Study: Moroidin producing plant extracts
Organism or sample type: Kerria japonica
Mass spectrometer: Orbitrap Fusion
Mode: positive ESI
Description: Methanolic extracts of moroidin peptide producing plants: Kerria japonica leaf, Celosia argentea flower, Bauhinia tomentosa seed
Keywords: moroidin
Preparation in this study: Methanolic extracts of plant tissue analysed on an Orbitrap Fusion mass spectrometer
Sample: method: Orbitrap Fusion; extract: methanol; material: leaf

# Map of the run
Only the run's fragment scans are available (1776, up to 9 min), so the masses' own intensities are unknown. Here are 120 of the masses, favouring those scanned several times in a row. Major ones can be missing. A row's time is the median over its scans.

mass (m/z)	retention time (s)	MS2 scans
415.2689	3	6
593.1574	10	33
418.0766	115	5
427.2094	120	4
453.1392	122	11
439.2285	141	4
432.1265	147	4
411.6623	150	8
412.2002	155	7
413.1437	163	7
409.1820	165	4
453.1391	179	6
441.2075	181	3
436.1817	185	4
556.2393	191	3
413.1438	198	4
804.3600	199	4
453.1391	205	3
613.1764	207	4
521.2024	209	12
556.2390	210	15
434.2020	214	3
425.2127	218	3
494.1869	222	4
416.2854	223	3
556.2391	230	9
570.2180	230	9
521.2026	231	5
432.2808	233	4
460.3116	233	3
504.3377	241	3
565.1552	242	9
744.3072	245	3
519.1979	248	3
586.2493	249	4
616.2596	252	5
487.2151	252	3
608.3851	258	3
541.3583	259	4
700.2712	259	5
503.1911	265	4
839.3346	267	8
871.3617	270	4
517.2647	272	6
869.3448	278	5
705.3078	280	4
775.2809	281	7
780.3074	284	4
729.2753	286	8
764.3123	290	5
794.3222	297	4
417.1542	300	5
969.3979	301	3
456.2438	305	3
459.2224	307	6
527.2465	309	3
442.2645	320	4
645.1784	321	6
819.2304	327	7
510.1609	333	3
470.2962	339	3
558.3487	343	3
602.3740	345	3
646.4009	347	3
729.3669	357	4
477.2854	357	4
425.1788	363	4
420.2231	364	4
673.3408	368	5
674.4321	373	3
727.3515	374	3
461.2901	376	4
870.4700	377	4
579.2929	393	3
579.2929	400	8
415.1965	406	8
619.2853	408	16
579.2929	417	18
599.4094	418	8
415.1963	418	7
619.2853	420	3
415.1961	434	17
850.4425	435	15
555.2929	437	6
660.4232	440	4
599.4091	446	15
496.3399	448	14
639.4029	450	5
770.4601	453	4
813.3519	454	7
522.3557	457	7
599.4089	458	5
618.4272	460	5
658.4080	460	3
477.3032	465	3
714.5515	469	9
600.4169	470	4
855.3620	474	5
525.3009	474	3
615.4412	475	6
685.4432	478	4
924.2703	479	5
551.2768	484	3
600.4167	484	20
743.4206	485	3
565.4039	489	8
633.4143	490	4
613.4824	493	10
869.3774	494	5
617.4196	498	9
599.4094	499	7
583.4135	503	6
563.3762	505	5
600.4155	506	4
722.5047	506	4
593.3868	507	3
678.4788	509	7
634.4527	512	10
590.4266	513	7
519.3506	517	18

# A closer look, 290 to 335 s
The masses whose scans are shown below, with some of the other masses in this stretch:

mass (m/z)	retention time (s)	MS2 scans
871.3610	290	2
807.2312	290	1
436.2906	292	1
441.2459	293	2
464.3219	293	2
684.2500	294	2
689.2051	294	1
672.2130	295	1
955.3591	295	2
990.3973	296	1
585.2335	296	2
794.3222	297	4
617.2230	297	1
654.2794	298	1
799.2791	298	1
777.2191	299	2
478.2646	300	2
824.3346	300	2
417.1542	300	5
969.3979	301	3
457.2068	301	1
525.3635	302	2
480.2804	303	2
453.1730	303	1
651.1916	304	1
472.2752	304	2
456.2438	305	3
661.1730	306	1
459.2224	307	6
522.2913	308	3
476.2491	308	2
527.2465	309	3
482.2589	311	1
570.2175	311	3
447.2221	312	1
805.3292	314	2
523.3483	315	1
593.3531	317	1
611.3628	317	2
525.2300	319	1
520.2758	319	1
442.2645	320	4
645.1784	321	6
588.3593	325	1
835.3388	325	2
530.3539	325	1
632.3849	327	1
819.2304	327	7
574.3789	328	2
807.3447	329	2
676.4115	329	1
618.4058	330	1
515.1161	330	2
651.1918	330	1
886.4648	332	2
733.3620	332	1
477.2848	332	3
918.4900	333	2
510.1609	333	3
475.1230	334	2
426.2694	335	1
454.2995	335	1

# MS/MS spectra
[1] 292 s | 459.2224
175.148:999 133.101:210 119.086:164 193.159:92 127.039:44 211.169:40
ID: Ion formula C22H35O10+; adduct and structure open. Confidence 0.99.
Peak assignments: 119.086 C9H11+; 127.039 C6H7O3+; 133.101 C10H13+; 175.148 C13H19+; 193.159 C13H21O+; 211.169 C13H23O2+

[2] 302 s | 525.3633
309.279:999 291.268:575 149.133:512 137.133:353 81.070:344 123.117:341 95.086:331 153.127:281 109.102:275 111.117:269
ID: Small ions: 153.127 C10H17O+, 149.133 C11H17+, 137.133 C10H17+, 123.117 C9H15+, 111.117 C8H15+, 109.102 C8H13+, 95.086 C7H11+.

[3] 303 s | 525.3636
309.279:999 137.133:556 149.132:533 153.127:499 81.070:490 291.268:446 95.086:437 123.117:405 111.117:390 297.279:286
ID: Small ions: 153.127 C10H17O+, 149.132 C11H17+, 137.133 C10H17+, 123.117 C9H15+, 111.117 C8H15+, 95.086 C7H11+.

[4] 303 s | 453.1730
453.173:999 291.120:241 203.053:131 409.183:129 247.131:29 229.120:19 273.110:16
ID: C20H30NaO10+; most likely C20H30O10 as [M+Na]+. No structure assigned. Confidence 0.99.
Peak assignments: 203.053 C6H12NaO6+; 229.120 C13H18NaO2+; 247.131 C13H20NaO3+; 273.110 C14H18NaO4+; 291.120 C14H20NaO5+; 409.183 C19H30NaO8+ (loss of CO2); 453.173 precursor

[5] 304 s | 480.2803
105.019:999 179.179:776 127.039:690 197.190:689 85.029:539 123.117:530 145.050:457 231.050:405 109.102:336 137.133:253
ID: C22H42NO10+; most likely C22H38O10 as [M+NH4]+. No structure assigned. Confidence 0.99.
Peak assignments: 85.029 C4H5O2+; 105.019 C3H5O4+; 109.102 C8H13+; 123.117 C9H15+; 127.039 C6H7O3+; 137.133 C10H17+; 145.050 C6H9O4+; 179.179 C13H23+; 197.190 C13H25O+; 231.050 C9H11O7+

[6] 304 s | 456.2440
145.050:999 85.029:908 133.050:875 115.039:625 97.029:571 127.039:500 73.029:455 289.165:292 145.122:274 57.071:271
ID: C19H38NO11+; most likely C19H34O11 as [M+NH4]+. No structure assigned. Confidence 0.96.
Peak assignments: 57.071 C4H9+; 73.029 C3H5O2+; 85.029 C4H5O2+; 97.029 C5H5O2+; 115.039 C5H7O3+; 127.039 C6H7O3+; 133.050 C5H9O4+; 145.050 C6H9O4+; 145.122 C8H17O2+; 289.165 C14H25O6+

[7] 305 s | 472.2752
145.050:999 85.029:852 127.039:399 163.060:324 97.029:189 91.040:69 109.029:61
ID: C20H42NO11+; most likely C20H38O11 as [M+NH4]+. No structure assigned. Confidence 0.99.
Possible structures for C20H38O11 [M+NH4]+ (probability): 0.18 CCCCCCCCOC1OC(CO)C(OC2OC(CO)C(O)C(O)C2O)C(O)C1O; 0.82 other
Peak assignments: 85.029 C4H5O2+; 91.040 C3H7O3+; 97.029 C5H5O2+; 109.029 C6H5O2+; 127.039 C6H7O3+; 145.050 C6H9O4+; 163.060 C6H11O5+

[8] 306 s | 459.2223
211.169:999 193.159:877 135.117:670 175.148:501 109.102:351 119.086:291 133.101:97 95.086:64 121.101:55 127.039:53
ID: Tentatively CC1=CC(=O)CC(C)(C)C1CCC(C)OC1OC(COC(=O)CC(=O)O)C(O)C(O)C1O or a related isomer (C22H34O10, [M+H]+). Confidence 0.70. Class: Fatty Acyls.
Peak assignments: 95.086 C7H11+; 109.102 C8H13+; 119.086 C9H11+; 121.101 C9H13+; 127.039 C6H7O3+; 133.101 C10H13+; 135.117 C10H15+; 175.148 C13H19+; 193.159 C13H21O+; 211.169 C13H23O2+

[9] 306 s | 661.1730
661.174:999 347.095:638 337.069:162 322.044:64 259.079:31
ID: C29H34NaO16+; most likely C29H34O16 as [M+Na]+. No structure assigned. Confidence 0.84.
Peak assignments: 259.079 C9H16NaO7+; 337.069 C17H14NaO6+; 347.095 C12H20NaO10+; 661.174 precursor

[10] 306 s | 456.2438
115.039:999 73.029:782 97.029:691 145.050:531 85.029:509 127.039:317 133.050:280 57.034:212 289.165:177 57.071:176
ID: C19H38NO11+; most likely C19H34O11 as [M+NH4]+. No structure assigned. Confidence 0.99.
Possible structures for C19H34O11 [M+NH4]+ (probability): 0.21 CCCCCCCC(=O)OC1OC(COC2OCC(O)C(O)C2O)C(O)C(O)C1O (in silico); 0.79 other
Peak assignments: 57.034 C3H5O+; 57.071 C4H9+; 73.029 C3H5O2+; 85.029 C4H5O2+; 97.029 C5H5O2+; 115.039 C5H7O3+; 127.039 C6H7O3+; 133.050 C5H9O4+; 145.050 C6H9O4+; 289.165 C14H25O6+

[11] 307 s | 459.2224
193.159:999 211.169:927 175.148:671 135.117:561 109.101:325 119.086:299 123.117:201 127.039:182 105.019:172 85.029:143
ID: Tentatively CC1=CC(=O)CC(C)(C)C1CCC(C)OC1OC(COC(=O)CC(=O)O)C(O)C(O)C1O or a related isomer (C22H34O10, [M+H]+). Confidence 0.70. Class: Fatty Acyls.
Peak assignments: 85.029 C4H5O2+; 105.019 C3H5O4+; 109.101 C8H13+; 119.086 C9H11+; 123.117 C9H15+; 127.039 C6H7O3+; 135.117 C10H15+; 175.148 C13H19+; 193.159 C13H21O+; 211.169 C13H23O2+

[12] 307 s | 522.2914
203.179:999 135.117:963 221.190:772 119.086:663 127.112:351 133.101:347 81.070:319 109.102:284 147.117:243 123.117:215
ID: C24H44NO11+; most likely C24H40O11 as [M+NH4]+. No structure assigned. Confidence 0.95.
Peak assignments: 81.070 C6H9+; 109.102 C8H13+; 119.086 C9H11+; 123.117 C9H15+; 127.112 C8H15O+; 133.101 C10H13+; 135.117 C10H15+; 147.117 C11H15+; 203.179 C15H23+; 221.190 C15H25O+

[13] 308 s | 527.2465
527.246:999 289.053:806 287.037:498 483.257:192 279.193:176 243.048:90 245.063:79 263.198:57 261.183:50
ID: Appears at about the same time as scan 12, and the two masses fit one molecule, C24H40O11, as [M+NH4]+ there and [M+Na]+ here. The ion is then C24H40NaO11+.
Peak assignments: 243.048 C8H12NaO7+; 245.063 C8H14NaO7+; 261.183 C15H26NaO2+; 263.198 C15H28NaO2+; 279.193 C15H28NaO3+; 287.037 C9H12NaO9+; 289.053 C9H14NaO9+; 483.257 C23H40NaO9+ (loss of CO2); 527.246 precursor

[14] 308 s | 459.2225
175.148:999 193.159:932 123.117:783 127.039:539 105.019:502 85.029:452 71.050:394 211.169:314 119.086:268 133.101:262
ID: Tentatively CC1=CC(=O)CC(C)(C)C1CCC(C)OC1OC(COC(=O)CC(=O)O)C(O)C(O)C1O or a related isomer (C22H34O10, [M+H]+). Confidence 0.65. Class: Fatty Acyls.
Peak assignments: 71.050 C4H7O+; 85.029 C4H5O2+; 105.019 C3H5O4+; 119.086 C9H11+; 123.117 C9H15+; 127.039 C6H7O3+; 133.101 C10H13+; 175.148 C13H19+; 193.159 C13H21O+; 211.169 C13H23O2+

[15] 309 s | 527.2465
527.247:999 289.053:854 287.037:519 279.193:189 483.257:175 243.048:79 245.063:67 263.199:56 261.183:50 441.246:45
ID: Appears at about the same time as scan 12, and together they fit one molecule, C24H40O11, as [M+NH4]+ there and [M+Na]+ here. So this ion is probably C24H40NaO11+.
Peak assignments: 243.048 C8H12NaO7+; 245.063 C8H14NaO7+; 261.183 C15H26NaO2+; 263.199 C15H28NaO2+; 279.193 C15H28NaO3+; 287.037 C9H12NaO9+; 289.053 C9H14NaO9+; 441.246 C21H38NaO8+ (loss of C3H2O3); 483.257 C23H40NaO9+ (loss of CO2); 527.247 precursor

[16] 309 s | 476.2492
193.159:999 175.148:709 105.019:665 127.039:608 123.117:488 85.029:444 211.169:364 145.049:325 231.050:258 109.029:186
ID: Comes out with scan 8, and together they fit one molecule, C22H34O10, as [M+H]+ there and [M+NH4]+ here. That would make the ion C22H38NO10+.
Possible structures for C22H34O10 [M+NH4]+ (probability): 0.30 CC1=CC(=O)CC(C)(C)C1CCC(C)OC1OC(COC(=O)CC(=O)O)C(O)C(O)C1O; 0.70 other
Peak assignments: 85.029 C4H5O2+; 105.019 C3H5O4+; 109.029 C6H5O2+; 123.117 C9H15+; 127.039 C6H7O3+; 145.049 C6H9O4+; 175.148 C13H19+; 193.159 C13H21O+; 211.169 C13H23O2+; 231.050 C9H11O7+

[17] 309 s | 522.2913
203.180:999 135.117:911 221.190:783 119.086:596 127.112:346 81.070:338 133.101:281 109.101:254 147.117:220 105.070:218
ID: C24H44NO11+; most likely C24H40O11 as [M+NH4]+. No structure assigned. Confidence 0.95.
Peak assignments: 81.070 C6H9+; 105.070 C8H9+; 109.101 C8H13+; 119.086 C9H11+; 127.112 C8H15O+; 133.101 C10H13+; 135.117 C10H15+; 147.117 C11H15+; 203.180 C15H23+; 221.190 C15H25O+

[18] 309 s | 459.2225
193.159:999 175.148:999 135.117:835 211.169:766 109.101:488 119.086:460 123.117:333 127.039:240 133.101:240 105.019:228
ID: Tentatively CC1=CC(=O)CC(C)(C)C1CCC(C)OC1OC(COC(=O)CC(=O)O)C(O)C(O)C1O or a related isomer (C22H34O10, [M+H]+). Confidence 0.69. Class: Fatty Acyls.
Peak assignments: 105.019 C3H5O4+; 109.101 C8H13+; 119.086 C9H11+; 123.117 C9H15+; 127.039 C6H7O3+; 133.101 C10H13+; 135.117 C10H15+; 175.148 C13H19+; 193.159 C13H21O+; 211.169 C13H23O2+

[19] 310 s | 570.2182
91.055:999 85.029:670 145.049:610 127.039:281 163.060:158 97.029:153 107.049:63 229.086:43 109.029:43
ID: Tentatively O=C(OCc1ccccc1)c1ccccc1OC1OC(COC2OC(CO)C(O)C(O)C2O)C(O)C(O)C1O or a related isomer (C26H32O13, [M+NH4]+). Confidence 0.52.
Possible structures for C26H32O13 [M+NH4]+ (probability): 0.18 O=C(OCc1ccccc1)c1ccccc1OC1OC(COC2OC(CO)C(O)C(O)C2O)C(O)C(O)C1O; 0.82 other
Peak assignments: 85.029 C4H5O2+; 91.055 C7H7+; 97.029 C5H5O2+; 107.049 C7H7O+; 109.029 C6H5O2+; 127.039 C6H7O3+; 145.049 C6H9O4+; 163.060 C6H11O5+; 229.086 C14H13O3+

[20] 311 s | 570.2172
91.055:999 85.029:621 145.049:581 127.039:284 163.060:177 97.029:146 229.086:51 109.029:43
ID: Tentatively O=C(OCc1ccccc1)c1ccccc1OC1OC(COC2OC(CO)C(O)C(O)C2O)C(O)C(O)C1O or a related isomer (C26H32O13, [M+NH4]+). Confidence 0.52.
Possible structures for C26H32O13 [M+NH4]+ (probability): 0.18 O=C(OCc1ccccc1)c1ccccc1OC1OC(COC2OC(CO)C(O)C(O)C2O)C(O)C(O)C1O; 0.82 other
Peak assignments: 85.029 C4H5O2+; 91.055 C7H7+; 97.029 C5H5O2+; 109.029 C6H5O2+; 127.039 C6H7O3+; 145.049 C6H9O4+; 163.060 C6H11O5+; 229.086 C14H13O3+

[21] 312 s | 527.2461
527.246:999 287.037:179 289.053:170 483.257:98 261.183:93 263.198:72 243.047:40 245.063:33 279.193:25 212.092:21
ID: Appears at about the same time as scan 12, and the two masses fit one molecule, C24H40O11, as [M+NH4]+ there and [M+Na]+ here. So this ion is probably C24H40NaO11+.
Peak assignments: 243.047 C8H12NaO7+; 245.063 C8H14NaO7+; 261.183 C15H26NaO2+; 263.198 C15H28NaO2+; 279.193 C15H28NaO3+; 287.037 C9H12NaO9+; 289.053 C9H14NaO9+; 483.257 C23H40NaO9+ (loss of CO2); 527.246 precursor

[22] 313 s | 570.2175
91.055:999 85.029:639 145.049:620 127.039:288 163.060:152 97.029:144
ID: Tentatively O=C(OCc1ccccc1)c1ccccc1OC1OC(COC2OC(CO)C(O)C(O)C2O)C(O)C(O)C1O or a related isomer (C26H32O13, [M+NH4]+). Confidence 0.52.
Possible structures for C26H32O13 [M+NH4]+ (probability): 0.18 O=C(OCc1ccccc1)c1ccccc1OC1OC(COC2OC(CO)C(O)C(O)C2O)C(O)C(O)C1O; 0.82 other
Peak assignments: 85.029 C4H5O2+; 91.055 C7H7+; 97.029 C5H5O2+; 127.039 C6H7O3+; 145.049 C6H9O4+; 163.060 C6H11O5+

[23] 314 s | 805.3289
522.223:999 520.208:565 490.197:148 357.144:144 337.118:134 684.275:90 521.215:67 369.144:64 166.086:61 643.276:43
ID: C41H49N4O13+; most likely C41H48N4O13 as [M+H]+. No structure assigned. Confidence 0.95. Class: Tetrapyrroles and derivatives.
Peak assignments: 166.086 C9H12NO2+; 337.118 C19H17N2O4+; 357.144 C19H21N2O5+; 369.144 C20H21N2O5+; 490.197 C27H28N3O6+; 520.208 C28H30N3O7+; 522.223 C28H32N3O7+; 684.275 C34H42N3O12+

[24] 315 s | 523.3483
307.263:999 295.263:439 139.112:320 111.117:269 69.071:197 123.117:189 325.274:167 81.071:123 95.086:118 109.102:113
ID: Small ions: 139.112 C9H15O+, 123.117 C9H15+, 111.117 C8H15+, 109.102 C8H13+, 95.086 C7H11+.

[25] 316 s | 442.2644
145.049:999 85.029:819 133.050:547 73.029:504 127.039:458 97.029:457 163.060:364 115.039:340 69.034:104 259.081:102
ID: [M+NH4]+, C19H36O10, CCCCCCCCOC1OC(COC2OCC(O)C(O)C2O)C(O)C(O)C1O, 2-octoxy-6-[[(2S,3R,4S,5R)-3,4,5-trihydroxyoxan-2-yl]oxymethyl]oxane-3,4,5-triol [level 2] Regioisomers cannot be ruled out by MS2. (Lipids and lipid-like molecules / Fatty Acyls).
Peak assignments: 69.034 C4H5O+; 73.029 C3H5O2+; 85.029 C4H5O2+; 97.029 C5H5O2+; 115.039 C5H7O3+; 127.039 C6H7O3+; 133.050 C5H9O4+; 145.049 C6H9O4+; 163.060 C6H11O5+

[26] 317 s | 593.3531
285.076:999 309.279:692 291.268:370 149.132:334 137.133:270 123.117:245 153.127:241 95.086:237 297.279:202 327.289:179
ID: Small ions: 153.127 C10H17O+, 149.132 C11H17+, 137.133 C10H17+, 123.117 C9H15+, 95.086 C7H11+.

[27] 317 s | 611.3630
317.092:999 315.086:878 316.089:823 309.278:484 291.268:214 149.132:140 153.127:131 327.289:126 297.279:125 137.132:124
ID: Small ions: 153.127 C10H17O+, 149.132 C11H17+, 137.132 C10H17+.

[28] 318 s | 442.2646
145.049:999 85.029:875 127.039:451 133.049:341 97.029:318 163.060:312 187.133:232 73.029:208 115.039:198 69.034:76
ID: C19H36O10, seen as [M+NH4]+. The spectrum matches 2-octoxy-6-[[(2S,3R,4S,5R)-3,4,5-trihydroxyoxan-2-yl]oxymethyl]oxane-3,4,5-triol, CCCCCCCCOC1OC(COC2OCC(O)C(O)C2O)C(O)C(O)C1O (MSI level 2). A positional isomer or stereoisomer could give the same spectrum.
Peak assignments: 69.034 C4H5O+; 73.029 C3H5O2+; 85.029 C4H5O2+; 97.029 C5H5O2+; 115.039 C5H7O3+; 127.039 C6H7O3+; 133.049 C5H9O4+; 145.049 C6H9O4+; 163.060 C6H11O5+

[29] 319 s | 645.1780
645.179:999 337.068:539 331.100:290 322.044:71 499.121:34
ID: [M+Na]+ of C29H34O15: Pectolinarin, COc1ccc(-c2cc(=O)c3c(O)c(OC)c(OC4OC(COC5OC(C)C(O)C(O)C5O)C(O)C(O)C4O)cc3o2)cc1, or an isomer much like it. Confidence 0.92. Class: Flavonoids.
Peak assignments: 322.044 C16H11NaO6+•; 331.100 C12H20NaO9+; 337.068 C17H14NaO6+; 499.121 C23H24NaO11+; 645.179 precursor

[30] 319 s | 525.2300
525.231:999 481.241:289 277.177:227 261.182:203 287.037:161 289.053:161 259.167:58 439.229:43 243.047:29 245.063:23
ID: C24H38NaO11+; most likely C24H38O11 as [M+Na]+. No structure assigned. Confidence 0.89.
Peak assignments: 243.047 C8H12NaO7+; 245.063 C8H14NaO7+; 259.167 C15H24NaO2+; 261.182 C15H26NaO2+; 277.177 C15H26NaO3+; 287.037 C9H12NaO9+; 289.053 C9H14NaO9+; 481.241 C23H38NaO9+ (loss of CO2); 525.231 precursor

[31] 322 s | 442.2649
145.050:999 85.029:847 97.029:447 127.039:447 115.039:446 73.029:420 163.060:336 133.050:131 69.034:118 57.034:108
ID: [M+NH4]+ of 2-octoxy-6-[[(2S,3R,4S,5R)-3,4,5-trihydroxyoxan-2-yl]oxymethyl]oxane-3,4,5-triol (C19H36O10); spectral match. C1OC(OCC2OC(OCCCCCCCC)C(O)C(O)C2O)C(O)C(O)C1O No standard was run, so an isomer is possible.
Peak assignments: 57.034 C3H5O+; 69.034 C4H5O+; 73.029 C3H5O2+; 85.029 C4H5O2+; 97.029 C5H5O2+; 115.039 C5H7O3+; 127.039 C6H7O3+; 133.050 C5H9O4+; 145.050 C6H9O4+; 163.060 C6H11O5+

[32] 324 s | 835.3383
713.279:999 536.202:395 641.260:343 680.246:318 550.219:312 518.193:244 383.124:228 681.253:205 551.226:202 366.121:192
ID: Tentative composition C42H51N4O14+. Confidence 0.76.
Peak assignments: 366.121 C20H18N2O5+•; 383.124 C20H19N2O6+; 518.193 C28H28N3O7+; 536.202 C28H30N3O8+; 550.219 C29H32N3O8+; 551.226 C29H33N3O8+•; 680.246 C34H38N3O12+; 681.253 C34H39N3O12+•; 713.279 C35H43N3O13+•

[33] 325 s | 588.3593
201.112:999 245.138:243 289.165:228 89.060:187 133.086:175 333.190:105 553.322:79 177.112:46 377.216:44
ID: C26H54NO13+; most likely C26H50O13 as [M+NH4]+. No structure assigned. Confidence 0.99.
Possible structures for C26H50O13 [M+NH4]+ (probability): 0.19 O=C(CCCCCCC(=O)OCCOCCOCCOCCOCCO)OCCOCCOCCOCCO (in silico); 0.81 other
Peak assignments: 89.060 C4H9O2+; 133.086 C6H13O3+; 177.112 C8H17O4+; 201.112 C10H17O4+; 245.138 C12H21O5+; 289.165 C14H25O6+; 553.322 C26H49O12+ (loss of H2O + NH3)

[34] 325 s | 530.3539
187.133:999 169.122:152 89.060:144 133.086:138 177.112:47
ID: C24H52NO11+; most likely C24H48O11 as [M+NH4]+. No structure assigned. Confidence 1.00. Class: Fatty Acyls.
Possible structures for C24H48O11 [M+NH4]+ (probability): 0.20 O=C(CCCCCCCO)OCCOCCOCCOCCOCCOCCOCCOCCO (in silico); 0.80 other
Peak assignments: 89.060 C4H9O2+; 133.086 C6H13O3+; 169.122 C10H17O2+; 177.112 C8H17O4+; 187.133 C10H19O3+

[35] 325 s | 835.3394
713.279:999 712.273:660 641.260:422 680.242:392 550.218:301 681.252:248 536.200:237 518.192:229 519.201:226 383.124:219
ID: Tentative composition C42H51N4O14+. Confidence 0.76.
Peak assignments: 383.124 C20H19N2O6+; 518.192 C28H28N3O7+; 536.200 C25H32N2O11+•; 550.218 C29H32N3O8+; 681.252 C34H39N3O12+•; 712.273 C35H42N3O13+

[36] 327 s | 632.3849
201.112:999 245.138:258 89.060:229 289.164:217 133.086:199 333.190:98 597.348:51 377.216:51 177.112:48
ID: C28H58NO14+; most likely C28H54O14 as [M+NH4]+. No structure assigned. Confidence 0.98.
Possible structures for C28H54O14 [M+NH4]+ (probability): 0.13 O=C(CCCCCCC(=O)OCCOCCOCCOCCOCCO)OCCOCCOCCOCCOCCO (in silico); 0.06 O=C(O)CCCCCCC(=O)OCCOCCOCCOCCOCCOCCOCCOCCOCCOCCO (in silico); 0.81 other
Peak assignments: 89.060 C4H9O2+; 133.086 C6H13O3+; 177.112 C8H17O4+; 201.112 C10H17O4+; 245.138 C12H21O5+; 289.164 C14H25O6+; 333.190 C16H29O7+; 597.348 C28H53O13+ (loss of H2O + NH3)

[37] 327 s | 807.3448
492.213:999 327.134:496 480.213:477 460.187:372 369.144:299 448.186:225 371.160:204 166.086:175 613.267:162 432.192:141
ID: Tentatively C=CC1=C(C)C(Cc2[nH]c(C3c4[nH]c(Cc5[nH]c(C=O)c(C)c5CCOC5OC(CO)C(O)C(O)C5O)c(C)c4C(=O)C3C(=O)OC)c(CCC(=O)O)c2C)NC1=O or a related isomer (C41H50N4O13, [M+H]+). Confidence 0.59.
Peak assignments: 166.086 C9H12NO2+; 327.134 C18H19N2O4+; 369.144 C20H21N2O5+; 371.160 C20H23N2O5+; 432.192 C25H26N3O4+; 448.186 C25H26N3O5+; 460.187 C26H26N3O5+; 480.213 C26H30N3O6+; 492.213 C27H30N3O6+; 613.267 C34H37N4O7+

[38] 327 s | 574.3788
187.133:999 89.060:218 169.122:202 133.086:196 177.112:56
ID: C26H56NO12+; most likely C26H52O12 as [M+NH4]+. No structure assigned. Confidence 0.99.
Possible structures for C26H52O12 [M+NH4]+ (probability): 0.16 O=C(CCCCCCCO)OCCOCCOCCOCCOCCOCCOCCOCCOCCO (in silico); 0.03 CCCCCC(O)CC(=O)OCCOCCOCCOCCOCCOCCOCCOCCOCCO (in silico); 0.81 other
Peak assignments: 89.060 C4H9O2+; 133.086 C6H13O3+; 169.122 C10H17O2+; 177.112 C8H17O4+; 187.133 C10H19O3+

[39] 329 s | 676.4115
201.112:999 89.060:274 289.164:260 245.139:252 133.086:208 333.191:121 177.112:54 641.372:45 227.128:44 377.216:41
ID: C30H62NO15+; most likely C30H58O15 as [M+NH4]+. No structure assigned. Confidence 0.91.
Possible structures for C30H58O15 [M+NH4]+ (probability): 0.07 O=C(O)CCCCCCC(=O)OCCOCCOCCOCCOCCOCCOCCOCCOCCOCCOCCO (in silico); 0.04 O=C(CCCCCCC(=O)OCCOCCOCCOCCOCCOCCO)OCCOCCOCCOCCOCCO (in silico); 0.89 other
Peak assignments: 89.060 C4H9O2+; 133.086 C6H13O3+; 177.112 C8H17O4+; 201.112 C10H17O4+; 227.128 C12H19O4+; 245.139 C12H21O5+; 289.164 C14H25O6+; 333.191 C16H29O7+

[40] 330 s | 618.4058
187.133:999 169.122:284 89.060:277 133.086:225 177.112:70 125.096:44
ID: C28H60NO13+; most likely C28H56O13 as [M+NH4]+. No structure assigned. Confidence 0.99.
Possible structures for C28H56O13 [M+NH4]+ (probability): 0.16 O=C(CCCCCCCO)OCCOCCOCCOCCOCCOCCOCCOCCOCCOCCO (in silico); 0.04 CCCCCC(O)CC(=O)OCCOCCOCCOCCOCCOCCOCCOCCOCCOCCO (in silico); 0.80 other
Peak assignments: 89.060 C4H9O2+; 125.096 C8H13O+; 133.086 C6H13O3+; 169.122 C10H17O2+; 177.112 C8H17O4+; 187.133 C10H19O3+

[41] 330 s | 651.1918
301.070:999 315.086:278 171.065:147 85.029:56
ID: Ion formula C30H35O16+; adduct and structure open. Confidence 1.00. Class: Flavonoids.
Peak assignments: 85.029 C4H5O2+; 171.065 C8H11O4+; 301.070 C16H13O6+; 315.086 C17H15O6+

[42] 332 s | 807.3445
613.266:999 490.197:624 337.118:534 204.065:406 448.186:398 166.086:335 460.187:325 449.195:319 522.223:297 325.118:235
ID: C41H51N4O13+; most likely C41H50N4O13 as [M+H]+. No structure assigned. Confidence 0.99. Class: Tetrapyrroles and derivatives.
Possible structures for C41H50N4O13 [M+H]+ (probability): 0.48 C=CC1=C(C)C(Cc2[nH]c(C3c4[nH]c(Cc5[nH]c(C=O)c(C)c5CCOC5OC(CO)C(O)C(O)C5O)c(C)c4C(=O)C3C(=O)OC)c(CCC(=O)O)c2C)NC1=O; 0.52 other
Peak assignments: 166.086 C9H12NO2+; 204.065 C11H10NO3+; 325.118 C18H17N2O4+; 337.118 C19H17N2O4+; 448.186 C25H26N3O5+; 449.195 C27H29O6+; 460.187 C26H26N3O5+; 490.197 C27H28N3O6+; 522.223 C28H32N3O7+

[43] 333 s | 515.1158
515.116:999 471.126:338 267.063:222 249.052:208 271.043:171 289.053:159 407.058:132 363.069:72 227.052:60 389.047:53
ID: C23H24NaO12+; most likely C23H24O12 as [M+Na]+. No structure assigned. Confidence 0.99.
Possible structures for C23H24O12 [M+Na]+ (probability): 0.16 O=C(O)CC(=O)OCC1OC(Oc2cccc(O)c2C(=O)OCc2ccccc2)C(O)C(O)C1O (in silico); 0.84 other
Peak assignments: 227.052 C8H12NaO6+; 249.052 C14H10NaO3+; 267.063 C14H12NaO4+; 271.043 C9H12NaO8+; 289.053 C9H14NaO9+; 363.069 C15H16NaO9+; 407.058 C16H16NaO11+; 471.126 C22H24NaO10+ (loss of CO2); 515.116 precursor

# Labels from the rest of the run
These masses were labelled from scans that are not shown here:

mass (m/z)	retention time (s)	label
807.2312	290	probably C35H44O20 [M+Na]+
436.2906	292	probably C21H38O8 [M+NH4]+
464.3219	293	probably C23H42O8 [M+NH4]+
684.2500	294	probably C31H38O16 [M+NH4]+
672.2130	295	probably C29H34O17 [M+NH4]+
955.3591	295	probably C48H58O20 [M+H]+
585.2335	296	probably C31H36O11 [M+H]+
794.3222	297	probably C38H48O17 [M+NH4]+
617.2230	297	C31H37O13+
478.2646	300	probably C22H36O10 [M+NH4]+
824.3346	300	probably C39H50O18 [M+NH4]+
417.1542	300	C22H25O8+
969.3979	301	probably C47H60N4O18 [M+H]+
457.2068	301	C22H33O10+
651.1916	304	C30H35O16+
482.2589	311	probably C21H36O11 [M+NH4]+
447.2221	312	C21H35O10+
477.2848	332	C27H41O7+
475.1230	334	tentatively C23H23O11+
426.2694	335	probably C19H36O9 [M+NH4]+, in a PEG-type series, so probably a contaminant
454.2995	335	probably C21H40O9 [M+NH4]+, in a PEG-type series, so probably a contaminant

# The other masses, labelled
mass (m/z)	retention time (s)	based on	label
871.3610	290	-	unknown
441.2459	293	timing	probably [M+Na]+ of the molecule that gives 436.2906 (C21H38O8)
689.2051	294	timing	probably [M+Na]+ of the molecule that gives 684.2500 (C31H38O16)
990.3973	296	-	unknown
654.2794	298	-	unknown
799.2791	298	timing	probably [M+Na]+ of the molecule that gives 794.3222 (C38H48O17)
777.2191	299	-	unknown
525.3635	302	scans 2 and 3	unknown
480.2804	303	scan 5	probably C22H38O10 [M+NH4]+
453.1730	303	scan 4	probably C20H30O10 [M+Na]+
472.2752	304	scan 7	probably C20H38O11 [M+NH4]+
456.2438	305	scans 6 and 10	probably C19H34O11 [M+NH4]+
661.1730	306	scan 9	probably C29H34O16 [M+Na]+
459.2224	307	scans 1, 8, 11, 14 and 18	tentatively CC1=CC(=O)CC(C)(C)C1CCC(C)OC1OC(COC(=O)CC(=O)O)C(O)C(O)C1O or an isomer, C22H34O10 [M+H]+
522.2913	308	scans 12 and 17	probably C24H40O11 [M+NH4]+
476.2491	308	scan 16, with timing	probably [M+NH4]+ of the molecule that gives 459.2224 (C22H34O10)
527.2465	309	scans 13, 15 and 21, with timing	probably [M+Na]+ of the molecule that gives 522.2913 (C24H40O11)
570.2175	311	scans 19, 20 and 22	tentatively O=C(OCc1ccccc1)c1ccccc1OC1OC(COC2OC(CO)C(O)C(O)C2O)C(O)C(O)C1O or an isomer, C26H32O13 [M+NH4]+
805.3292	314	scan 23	probably C41H48N4O13 [M+H]+
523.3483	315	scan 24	unknown
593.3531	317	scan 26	unknown
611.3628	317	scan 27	unknown
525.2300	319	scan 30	probably C24H38O11 [M+Na]+
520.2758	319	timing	probably [M+NH4]+ of the molecule that gives 525.2300 (C24H38O11)
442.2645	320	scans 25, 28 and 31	putatively 2-octoxy-6-[[(2S,3R,4S,5R)-3,4,5-trihydroxyoxan-2-yl]oxymethyl]oxane-3,4,5-triol or an isomer, C19H36O10 [M+NH4]+
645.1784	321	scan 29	Pectolinarin or an isomer, C29H34O15 [M+Na]+
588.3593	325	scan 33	probably C26H50O13 [M+NH4]+
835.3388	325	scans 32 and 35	tentatively C42H51N4O14+
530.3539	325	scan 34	probably C24H48O11 [M+NH4]+
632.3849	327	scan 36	probably C28H54O14 [M+NH4]+
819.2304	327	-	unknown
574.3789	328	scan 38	probably C26H52O12 [M+NH4]+
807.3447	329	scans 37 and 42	tentatively C=CC1=C(C)C(Cc2[nH]c(C3c4[nH]c(Cc5[nH]c(C=O)c(C)c5CCOC5OC(CO)C(O)C(O)C5O)c(C)c4C(=O)C3C(=O)OC)c(CCC(=O)O)c2C)NC1=O or an isomer, C41H50N4O13 [M+H]+
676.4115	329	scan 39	probably C30H58O15 [M+NH4]+
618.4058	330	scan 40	probably C28H56O13 [M+NH4]+
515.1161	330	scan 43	probably C23H24O12 [M+Na]+
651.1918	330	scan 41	C30H35O16+
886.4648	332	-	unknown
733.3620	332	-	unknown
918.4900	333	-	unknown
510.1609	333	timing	probably [M+NH4]+ of the molecule that gives 515.1161 (C23H24O12)

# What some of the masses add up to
- At 292 s, 2 masses probably come from one molecule, C21H38O8: 436.2906 [M+NH4]+ and 441.2459 [M+Na]+.
- At 294 s, 2 masses probably come from one molecule, C31H38O16: 684.2500 [M+NH4]+ and 689.2051 [M+Na]+.
- At 297 s, 2 masses probably come from one molecule, C38H48O17: 794.3222 [M+NH4]+ and 799.2791 [M+Na]+.
- At 307 s, 2 masses probably come from one molecule, tentatively CC1=CC(=O)CC(C)(C)C1CCC(C)OC1OC(COC(=O)CC(=O)O)C(O)C(O)C1O or an isomer (C22H34O10): 459.2224 [M+H]+ and 476.2491 [M+NH4]+.
- At 308 s, 2 masses probably come from one molecule, C24H40O11: 522.2913 [M+NH4]+ and 527.2465 [M+Na]+.
- At 319 s, 2 masses probably come from one molecule, C24H38O11: 525.2300 [M+Na]+ and 520.2758 [M+NH4]+.
- At 330 s, 2 masses probably come from one molecule, C23H24O12: 515.1161 [M+Na]+ and 510.1609 [M+NH4]+.